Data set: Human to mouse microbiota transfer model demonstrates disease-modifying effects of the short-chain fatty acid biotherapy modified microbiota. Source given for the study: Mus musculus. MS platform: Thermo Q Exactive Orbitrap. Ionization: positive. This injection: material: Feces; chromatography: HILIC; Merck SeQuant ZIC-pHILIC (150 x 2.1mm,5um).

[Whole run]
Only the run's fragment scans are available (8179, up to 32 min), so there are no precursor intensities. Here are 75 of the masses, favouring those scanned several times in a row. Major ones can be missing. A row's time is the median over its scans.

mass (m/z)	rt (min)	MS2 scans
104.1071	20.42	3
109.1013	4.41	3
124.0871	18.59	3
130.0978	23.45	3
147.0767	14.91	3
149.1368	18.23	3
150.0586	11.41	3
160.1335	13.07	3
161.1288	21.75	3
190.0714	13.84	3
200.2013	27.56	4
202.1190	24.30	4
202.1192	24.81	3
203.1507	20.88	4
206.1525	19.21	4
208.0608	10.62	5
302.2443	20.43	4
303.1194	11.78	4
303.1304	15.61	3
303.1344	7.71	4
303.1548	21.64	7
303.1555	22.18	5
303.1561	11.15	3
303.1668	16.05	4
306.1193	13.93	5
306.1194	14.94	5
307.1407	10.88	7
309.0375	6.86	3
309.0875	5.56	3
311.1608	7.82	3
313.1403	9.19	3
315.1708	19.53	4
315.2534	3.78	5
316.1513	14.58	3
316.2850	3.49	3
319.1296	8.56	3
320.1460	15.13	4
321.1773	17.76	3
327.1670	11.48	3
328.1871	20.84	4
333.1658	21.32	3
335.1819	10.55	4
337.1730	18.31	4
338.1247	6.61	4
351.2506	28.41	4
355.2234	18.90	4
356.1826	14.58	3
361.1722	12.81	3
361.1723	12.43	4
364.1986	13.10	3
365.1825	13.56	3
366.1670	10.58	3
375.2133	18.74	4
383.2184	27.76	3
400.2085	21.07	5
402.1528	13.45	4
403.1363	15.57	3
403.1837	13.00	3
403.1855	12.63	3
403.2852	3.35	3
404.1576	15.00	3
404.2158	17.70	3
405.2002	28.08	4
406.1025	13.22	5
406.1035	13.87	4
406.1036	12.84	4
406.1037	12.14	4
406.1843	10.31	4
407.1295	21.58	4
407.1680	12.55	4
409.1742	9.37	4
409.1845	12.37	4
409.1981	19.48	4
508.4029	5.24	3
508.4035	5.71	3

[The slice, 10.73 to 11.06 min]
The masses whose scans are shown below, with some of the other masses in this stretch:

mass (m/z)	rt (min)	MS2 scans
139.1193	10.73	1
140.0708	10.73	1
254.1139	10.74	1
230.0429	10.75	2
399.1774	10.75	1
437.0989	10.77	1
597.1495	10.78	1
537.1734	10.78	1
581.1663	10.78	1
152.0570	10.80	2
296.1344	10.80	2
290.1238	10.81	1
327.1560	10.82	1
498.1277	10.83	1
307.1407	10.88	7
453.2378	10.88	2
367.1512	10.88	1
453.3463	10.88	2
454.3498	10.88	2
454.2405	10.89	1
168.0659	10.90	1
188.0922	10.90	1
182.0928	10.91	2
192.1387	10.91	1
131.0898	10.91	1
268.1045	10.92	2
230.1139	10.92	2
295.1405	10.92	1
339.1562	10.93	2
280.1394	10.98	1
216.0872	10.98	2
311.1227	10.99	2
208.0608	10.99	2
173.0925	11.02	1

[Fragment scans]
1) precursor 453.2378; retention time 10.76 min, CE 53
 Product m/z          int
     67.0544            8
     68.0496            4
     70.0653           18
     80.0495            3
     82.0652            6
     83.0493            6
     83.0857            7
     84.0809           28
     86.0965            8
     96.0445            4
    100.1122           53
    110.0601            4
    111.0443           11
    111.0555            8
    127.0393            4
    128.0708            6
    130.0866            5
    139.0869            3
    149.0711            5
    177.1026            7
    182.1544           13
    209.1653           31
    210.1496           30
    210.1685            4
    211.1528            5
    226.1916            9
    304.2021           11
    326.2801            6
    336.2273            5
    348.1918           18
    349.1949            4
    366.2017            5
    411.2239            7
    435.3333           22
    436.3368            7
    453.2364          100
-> By mass alone: 139.0869 C7H11N2O+, 130.0866 C6H12NO2+, 128.0708 C6H10NO2+, 127.0393 C6H7O3+, 111.0555 C5H7N2O+, 111.0443 C6H7O2+, 110.0601 C6H8NO+, 100.1122 C6H14N+, 96.0445 C5H6NO+, 86.0965 C5H12N+, 84.0809 C5H10N+, 83.0857 C6H11+, 83.0493 C5H7O+, 82.0652 C5H8N+, 80.0495 C5H6N+, 70.0653 C4H8N+, 68.0496 C4H6N+, 67.0544 C5H7+. Often a marker: 86.0965 (leucine or isoleucine immonium), 84.0809 (lysine or pipecolate immonium), 70.0653 (proline immonium); isomers are possible. The spectrum may be mixed.

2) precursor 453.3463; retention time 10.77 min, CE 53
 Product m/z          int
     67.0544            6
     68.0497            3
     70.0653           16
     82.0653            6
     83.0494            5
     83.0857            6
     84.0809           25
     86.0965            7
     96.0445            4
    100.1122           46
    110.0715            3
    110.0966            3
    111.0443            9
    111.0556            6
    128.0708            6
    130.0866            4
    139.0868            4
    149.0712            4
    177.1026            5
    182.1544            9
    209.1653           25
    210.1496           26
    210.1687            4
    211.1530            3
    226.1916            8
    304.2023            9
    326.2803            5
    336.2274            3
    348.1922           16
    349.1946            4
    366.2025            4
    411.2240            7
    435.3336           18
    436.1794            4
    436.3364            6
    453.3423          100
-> By mass alone: 139.0868 C7H11N2O+, 130.0866 C6H12NO2+, 128.0708 C6H10NO2+, 111.0556 C5H7N2O+, 111.0443 C6H7O2+, 110.0966 C7H12N+, 110.0715 C5H8N3+, 100.1122 C6H14N+, 96.0445 C5H6NO+, 86.0965 C5H12N+, 84.0809 C5H10N+, 83.0857 C6H11+, 83.0494 C5H7O+, 82.0653 C5H8N+, 70.0653 C4H8N+, 68.0497 C4H6N+, 67.0544 C5H7+. Often a marker: 84.0809 (lysine or pipecolate immonium), 70.0653 (proline immonium); isomers are possible.

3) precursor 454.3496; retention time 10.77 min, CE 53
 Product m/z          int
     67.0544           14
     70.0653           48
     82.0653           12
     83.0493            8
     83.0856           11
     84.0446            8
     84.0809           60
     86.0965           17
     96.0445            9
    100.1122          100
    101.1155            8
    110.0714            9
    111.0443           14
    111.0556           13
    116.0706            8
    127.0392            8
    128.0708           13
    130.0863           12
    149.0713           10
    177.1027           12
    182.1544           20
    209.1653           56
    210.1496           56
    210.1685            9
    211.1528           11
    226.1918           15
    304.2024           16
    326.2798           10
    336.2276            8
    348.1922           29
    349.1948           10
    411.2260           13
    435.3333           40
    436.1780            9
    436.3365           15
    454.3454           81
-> By mass alone: 130.0863 C6H12NO2+, 128.0708 C6H10NO2+, 127.0392 C6H7O3+, 116.0706 C5H10NO2+, 111.0556 C5H7N2O+, 111.0443 C6H7O2+, 110.0714 C5H8N3+, 100.1122 C6H14N+, 96.0445 C5H6NO+, 86.0965 C5H12N+, 84.0809 C5H10N+, 84.0446 C4H6NO+, 83.0856 C6H11+, 83.0493 C5H7O+, 82.0653 C5H8N+, 70.0653 C4H8N+, 67.0544 C5H7+. Often a marker: 86.0965 (leucine or isoleucine immonium), 84.0809 (lysine or pipecolate immonium), 70.0653 (proline immonium); isomers are possible.

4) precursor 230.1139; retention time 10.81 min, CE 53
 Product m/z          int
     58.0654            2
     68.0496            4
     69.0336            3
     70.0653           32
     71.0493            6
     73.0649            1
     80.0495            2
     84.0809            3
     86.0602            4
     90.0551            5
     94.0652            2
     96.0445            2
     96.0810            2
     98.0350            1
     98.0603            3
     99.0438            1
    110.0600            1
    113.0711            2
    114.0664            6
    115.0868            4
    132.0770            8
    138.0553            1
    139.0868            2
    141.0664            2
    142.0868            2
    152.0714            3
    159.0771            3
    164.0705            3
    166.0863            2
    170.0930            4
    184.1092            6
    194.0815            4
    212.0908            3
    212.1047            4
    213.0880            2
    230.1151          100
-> C9H16N3O4+; most likely C9H15N3O4 as [M+H]+. No structure assigned. The spectrum may be mixed.
Assigned peaks:
  230.1151: C9H16N3O4+ precursor
  213.0880: C9H13N2O4+
  184.1092: C8H14N3O2+
  170.0930: C7H12N3O2+
  159.0771: C6H11N2O3+
  152.0714: C8H10NO2+
  142.0868: C7H12NO2+
  141.0664: C6H9N2O2+
  139.0868: C7H11N2O+
  138.0553: C7H8NO2+
  132.0770: C4H10N3O2+
  115.0868: C5H11N2O+
  114.0664: C4H8N3O+
  113.0711: C5H9N2O+
  110.0600: C6H8NO+
  99.0438: C5H7O2+
  98.0603: C5H8NO+
  98.0350: C3H4N3O+
  96.0810: C6H10N+
  96.0445: C5H6NO+
  94.0652: C6H8N+
  90.0551: C3H8NO2+
  86.0602: C4H8NO+
  84.0809: C5H10N+
  80.0495: C5H6N+
  73.0649: C4H9O+
  71.0493: C4H7O+
  70.0653: C4H8N+
  69.0336: C4H5O+
  68.0496: C4H6N+
  58.0654: C3H8N+

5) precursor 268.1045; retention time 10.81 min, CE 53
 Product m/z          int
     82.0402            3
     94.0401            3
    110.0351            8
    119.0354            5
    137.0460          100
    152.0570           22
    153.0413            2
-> C10H14N5O4+ fits the precursor's mass; [M+H]+ of C10H13N5O4. Structure not assigned.
Assigned peaks:
  152.0570: C5H6N5O+
  137.0460: C5H5N4O+
  119.0354: C5H3N4+
  110.0351: C4H4N3O+

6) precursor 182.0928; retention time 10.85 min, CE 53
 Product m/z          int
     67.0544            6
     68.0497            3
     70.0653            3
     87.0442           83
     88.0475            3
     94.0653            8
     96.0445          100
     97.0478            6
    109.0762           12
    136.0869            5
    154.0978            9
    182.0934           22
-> Tentative composition C8H12N3O2+. The spectrum may be mixed.
Assigned peaks:
  182.0934: C8H12N3O2+ precursor
  154.0978: C7H12N3O+
  136.0869: C7H10N3+
  109.0762: C6H9N2+
  96.0445: C5H6NO+
  94.0653: C6H8N+
  87.0442: C4H7O2+
  67.0544: C5H7+

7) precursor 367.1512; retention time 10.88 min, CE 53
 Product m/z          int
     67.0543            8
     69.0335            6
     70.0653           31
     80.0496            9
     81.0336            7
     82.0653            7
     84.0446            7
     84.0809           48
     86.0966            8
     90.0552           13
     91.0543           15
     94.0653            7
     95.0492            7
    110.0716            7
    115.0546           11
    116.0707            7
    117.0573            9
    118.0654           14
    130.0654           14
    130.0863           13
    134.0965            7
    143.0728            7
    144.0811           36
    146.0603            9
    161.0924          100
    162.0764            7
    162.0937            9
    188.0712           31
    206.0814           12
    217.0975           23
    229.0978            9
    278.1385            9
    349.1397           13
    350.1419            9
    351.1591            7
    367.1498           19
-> Ranked ion formulas (unconfirmed): C17H23N2O7+ 0.57. If right, neutral C17H22N2O7, [M+H]+. If C17H23N2O7+: assigned product ions: 349.1397 C17H21N2O6+, 278.1385 C15H20NO4+, 229.0978 C13H13N2O2+, 217.0975 C12H13N2O2+, 206.0814 C11H12NO3+, 188.0712 C11H10NO2+, 162.0764 C6H12NO4+, 161.0924 C6H13N2O3+, 146.0603 C9H8NO+, 144.0811 C10H10N+, 134.0965 C9H12N+, 130.0863 C6H12NO2+, 130.0654 C9H8N+, 118.0654 C8H8N+, 116.0707 C5H10NO2+, 115.0546 C9H7+, 95.0492 C6H7O+, 94.0653 C6H8N+, 91.0543 C7H7+, 90.0552 C3H8NO2+, 86.0966 C5H12N+, 84.0809 C5H10N+, 84.0446 C4H6NO+, 82.0653 C5H8N+, 81.0336 C5H5O+, 80.0496 C5H6N+, 70.0653 C4H8N+, 69.0335 C4H5O+, 67.0543 C5H7+. Neutral losses: H2O to 349.1397.

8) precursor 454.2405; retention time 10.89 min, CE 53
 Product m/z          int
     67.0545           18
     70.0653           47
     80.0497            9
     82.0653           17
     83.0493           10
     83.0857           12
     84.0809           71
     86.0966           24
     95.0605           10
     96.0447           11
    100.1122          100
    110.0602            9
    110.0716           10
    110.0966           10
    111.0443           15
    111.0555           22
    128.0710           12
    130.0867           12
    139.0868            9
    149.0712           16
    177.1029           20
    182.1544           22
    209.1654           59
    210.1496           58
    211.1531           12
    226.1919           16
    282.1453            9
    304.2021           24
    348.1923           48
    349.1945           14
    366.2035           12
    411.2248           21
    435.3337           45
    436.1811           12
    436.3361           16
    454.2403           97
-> By mass alone: 139.0868 C7H11N2O+, 130.0867 C6H12NO2+, 128.0710 C6H10NO2+, 111.0555 C5H7N2O+, 111.0443 C6H7O2+, 110.0966 C7H12N+, 110.0716 C5H8N3+, 110.0602 C6H8NO+, 100.1122 C6H14N+, 96.0447 C5H6NO+, 95.0605 C5H7N2+, 86.0966 C5H12N+, 84.0809 C5H10N+, 83.0857 C6H11+, 83.0493 C5H7O+, 82.0653 C5H8N+, 80.0497 C5H6N+, 70.0653 C4H8N+, 67.0545 C5H7+. Often a marker: 86.0966 (leucine or isoleucine immonium), 84.0809 (lysine or pipecolate immonium), 70.0653 (proline immonium); isomers are possible. The spectrum may be mixed.

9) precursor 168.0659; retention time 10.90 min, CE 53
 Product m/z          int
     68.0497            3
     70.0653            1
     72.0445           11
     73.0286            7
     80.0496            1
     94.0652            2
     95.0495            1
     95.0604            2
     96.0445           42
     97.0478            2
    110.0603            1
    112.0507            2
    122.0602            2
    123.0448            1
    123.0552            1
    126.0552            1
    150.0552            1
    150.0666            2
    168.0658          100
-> Ion formula C8H10NO3+; adduct and structure open.
Assigned peaks:
  168.0658: C8H10NO3+ precursor
  122.0602: C7H8NO+
  96.0445: C5H6NO+
  73.0286: C3H5O2+
  72.0445: C3H6NO+
  68.0497: C4H6N+
Ranked candidates for C8H10NO3 [M]+:
  3-(3-hydroxypyridin-1-ium-1-yl)propanoate, O=C(O)CC[n+]1cccc(O)c1 0.30
  2-(3-hydroxypyridin-1-ium-1-yl)propanoic acid, CC(C(=O)O)[n+]1cccc(O)c1 0.06
  other 0.64

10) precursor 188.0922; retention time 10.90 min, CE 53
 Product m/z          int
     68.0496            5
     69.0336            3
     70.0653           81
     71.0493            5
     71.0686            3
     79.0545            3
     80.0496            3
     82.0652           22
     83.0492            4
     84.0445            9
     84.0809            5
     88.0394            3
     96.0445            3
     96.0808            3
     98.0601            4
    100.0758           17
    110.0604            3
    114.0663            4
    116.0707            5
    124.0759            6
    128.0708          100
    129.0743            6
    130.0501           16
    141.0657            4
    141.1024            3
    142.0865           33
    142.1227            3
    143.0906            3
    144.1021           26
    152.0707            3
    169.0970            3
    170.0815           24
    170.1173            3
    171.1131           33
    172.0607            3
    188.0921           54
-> Ion formula C8H14NO4+; adduct and structure open.
Assigned peaks:
  188.0921: C8H14NO4+ precursor
  170.0815: C8H12NO3+
  144.1021: C7H14NO2+
  142.0865: C7H12NO2+
  130.0501: C5H8NO3+
  128.0708: C6H10NO2+
  124.0759: C7H10NO+
  116.0707: C5H10NO2+
  100.0758: C5H10NO+
  98.0601: C5H8NO+
  84.0809: C5H10N+
  84.0445: C4H6NO+
  83.0492: C5H7O+
  82.0652: C5H8N+
  71.0493: C4H7O+
  70.0653: C4H8N+
  68.0496: C4H6N+

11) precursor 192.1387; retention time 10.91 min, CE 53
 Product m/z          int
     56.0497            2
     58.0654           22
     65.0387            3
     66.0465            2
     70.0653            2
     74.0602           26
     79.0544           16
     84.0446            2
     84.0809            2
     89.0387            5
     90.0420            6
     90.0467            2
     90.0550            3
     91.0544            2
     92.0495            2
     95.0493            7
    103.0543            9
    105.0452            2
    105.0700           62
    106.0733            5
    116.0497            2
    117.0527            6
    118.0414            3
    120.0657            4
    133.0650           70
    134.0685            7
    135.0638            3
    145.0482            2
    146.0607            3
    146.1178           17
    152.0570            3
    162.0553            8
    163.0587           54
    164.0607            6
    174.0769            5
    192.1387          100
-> Ion formula C12H18NO+; adduct and structure open.
Assigned peaks:
  192.1387: C12H18NO+ precursor
  133.0650: C9H9O+
  105.0700: C8H9+
  103.0543: C8H7+
  95.0493: C6H7O+
  89.0387: C7H5+
  79.0544: C6H7+
  74.0602: C3H8NO+
  65.0387: C5H5+
  58.0654: C3H8N+

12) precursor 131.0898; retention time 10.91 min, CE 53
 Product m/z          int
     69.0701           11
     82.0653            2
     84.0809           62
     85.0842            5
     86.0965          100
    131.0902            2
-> C6H12NO2+; most likely C6H11NO2 as [M+H]+. No structure assigned. Class: Carboxylic acids and derivatives. The selected precursor is its M+1 isotope peak.

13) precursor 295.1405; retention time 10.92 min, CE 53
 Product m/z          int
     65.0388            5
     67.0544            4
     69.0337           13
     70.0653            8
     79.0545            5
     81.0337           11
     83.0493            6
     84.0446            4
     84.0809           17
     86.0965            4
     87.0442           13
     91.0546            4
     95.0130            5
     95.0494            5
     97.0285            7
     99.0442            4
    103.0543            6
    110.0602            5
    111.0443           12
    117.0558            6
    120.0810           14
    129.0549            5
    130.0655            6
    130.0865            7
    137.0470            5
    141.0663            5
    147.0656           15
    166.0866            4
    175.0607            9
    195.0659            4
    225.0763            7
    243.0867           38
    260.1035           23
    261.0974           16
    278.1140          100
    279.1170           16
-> Neutral losses: NH3 to 278.1140, H2O + NH3 to 260.1035. By mass alone: 147.0656 C6H11O4+, 130.0865 C6H12NO2+, 130.0655 C9H8N+, 129.0549 C6H9O3+, 120.0810 C8H10N+, 111.0443 C6H7O2+, 110.0602 C6H8NO+, 103.0543 C8H7+, 97.0285 C5H5O2+, 87.0442 C4H7O2+, 84.0809 C5H10N+, 83.0493 C5H7O+, 81.0337 C5H5O+, 70.0653 C4H8N+, 69.0337 C4H5O+, 65.0388 C5H5+. Often a marker: 84.0809 (lysine or pipecolate immonium); isomers are possible.

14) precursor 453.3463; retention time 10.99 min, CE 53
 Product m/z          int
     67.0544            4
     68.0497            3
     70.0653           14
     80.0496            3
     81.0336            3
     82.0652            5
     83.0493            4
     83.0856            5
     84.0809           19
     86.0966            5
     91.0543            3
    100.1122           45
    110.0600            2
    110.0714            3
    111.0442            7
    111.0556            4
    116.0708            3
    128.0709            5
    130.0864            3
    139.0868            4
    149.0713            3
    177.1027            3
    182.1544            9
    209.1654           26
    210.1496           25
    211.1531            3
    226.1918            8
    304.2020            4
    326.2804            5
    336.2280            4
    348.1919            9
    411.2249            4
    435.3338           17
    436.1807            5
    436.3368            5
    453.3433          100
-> Ion formula C24H45N4O4+; adduct and structure open. Class: Lactams.
Assigned peaks:
  453.3433: C24H45N4O4+ precursor
  435.3338: C24H43N4O3+
  336.2280: C18H30N3O3+
  326.2804: C18H36N3O2+
  226.1918: C12H24N3O+
  210.1496: C12H20NO2+
  209.1654: C12H21N2O+
  182.1544: C11H20NO+
  177.1027: C10H13N2O+
  149.0713: C8H9N2O+
  139.0868: C7H11N2O+
  130.0864: C6H12NO2+
  128.0709: C6H10NO2+
  116.0708: C5H10NO2+
  111.0556: C5H7N2O+
  111.0442: C6H7O2+
  110.0714: C5H8N3+
  110.0600: C6H8NO+
  100.1122: C6H14N+
  91.0543: C7H7+
  86.0966: C5H12N+
  84.0809: C5H10N+
  83.0856: C6H11+
  83.0493: C5H7O+
  82.0652: C5H8N+
  81.0336: C5H5O+
  80.0496: C5H6N+
  70.0653: C4H8N+
  68.0497: C4H6N+
  67.0544: C5H7+

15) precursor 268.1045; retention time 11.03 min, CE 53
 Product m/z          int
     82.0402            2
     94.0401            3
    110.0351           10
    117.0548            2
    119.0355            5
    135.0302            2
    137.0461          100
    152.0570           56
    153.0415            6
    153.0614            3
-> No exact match. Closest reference: Guanosine, Nc1nc2c(ncn2C2OC(CO)C(O)C2O)c(=O)[nH]1 ([M+H]+ 284.0989), shifted by -15.9949 (-O). That gives C10H13N5O4 ([M+H]+). The formula is firmer than the structure.
Assigned peaks:
  153.0415: C5H5N4O2+
  152.0570: C5H6N5O+
  137.0461: C5H5N4O+
  135.0302: C5H3N4O+
  119.0355: C5H3N4+
  110.0351: C4H4N3O+
  94.0401: C4H4N3+
  82.0402: C3H4N3+

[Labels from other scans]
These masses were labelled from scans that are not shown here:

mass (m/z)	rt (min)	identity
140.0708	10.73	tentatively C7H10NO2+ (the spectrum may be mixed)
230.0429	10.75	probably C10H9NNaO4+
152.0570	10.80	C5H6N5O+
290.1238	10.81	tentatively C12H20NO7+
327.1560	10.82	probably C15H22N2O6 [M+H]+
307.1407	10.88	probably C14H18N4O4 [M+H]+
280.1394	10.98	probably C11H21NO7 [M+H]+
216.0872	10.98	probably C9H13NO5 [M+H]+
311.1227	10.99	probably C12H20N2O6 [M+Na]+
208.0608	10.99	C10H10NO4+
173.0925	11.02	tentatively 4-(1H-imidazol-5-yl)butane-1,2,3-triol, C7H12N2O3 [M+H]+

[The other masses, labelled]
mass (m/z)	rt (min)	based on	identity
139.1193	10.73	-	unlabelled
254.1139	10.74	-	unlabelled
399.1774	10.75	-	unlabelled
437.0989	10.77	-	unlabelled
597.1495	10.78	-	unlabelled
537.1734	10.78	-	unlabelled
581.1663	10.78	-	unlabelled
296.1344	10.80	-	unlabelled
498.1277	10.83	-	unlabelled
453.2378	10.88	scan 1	unlabelled
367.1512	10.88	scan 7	unlabelled
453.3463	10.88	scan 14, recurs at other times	C24H45N4O4+ (perhaps background, or a peak's tail)
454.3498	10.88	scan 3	unlabelled
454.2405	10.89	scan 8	unlabelled
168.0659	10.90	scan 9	C8H10NO3+
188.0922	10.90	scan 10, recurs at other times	C8H14NO4+ (perhaps background, or a peak's tail)
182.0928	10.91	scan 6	tentatively C8H12N3O2+ (the spectrum may be mixed)
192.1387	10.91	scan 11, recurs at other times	C12H18NO+ (perhaps background, or a peak's tail)
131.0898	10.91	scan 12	perhaps an isotope peak of C6H12NO2+
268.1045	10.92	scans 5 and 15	probably C10H13N5O4 [M+H]+
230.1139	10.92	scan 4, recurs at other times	probably C9H15N3O4 [M+H]+ (the spectrum may be mixed) (perhaps background, or a peak's tail)
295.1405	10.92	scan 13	unlabelled
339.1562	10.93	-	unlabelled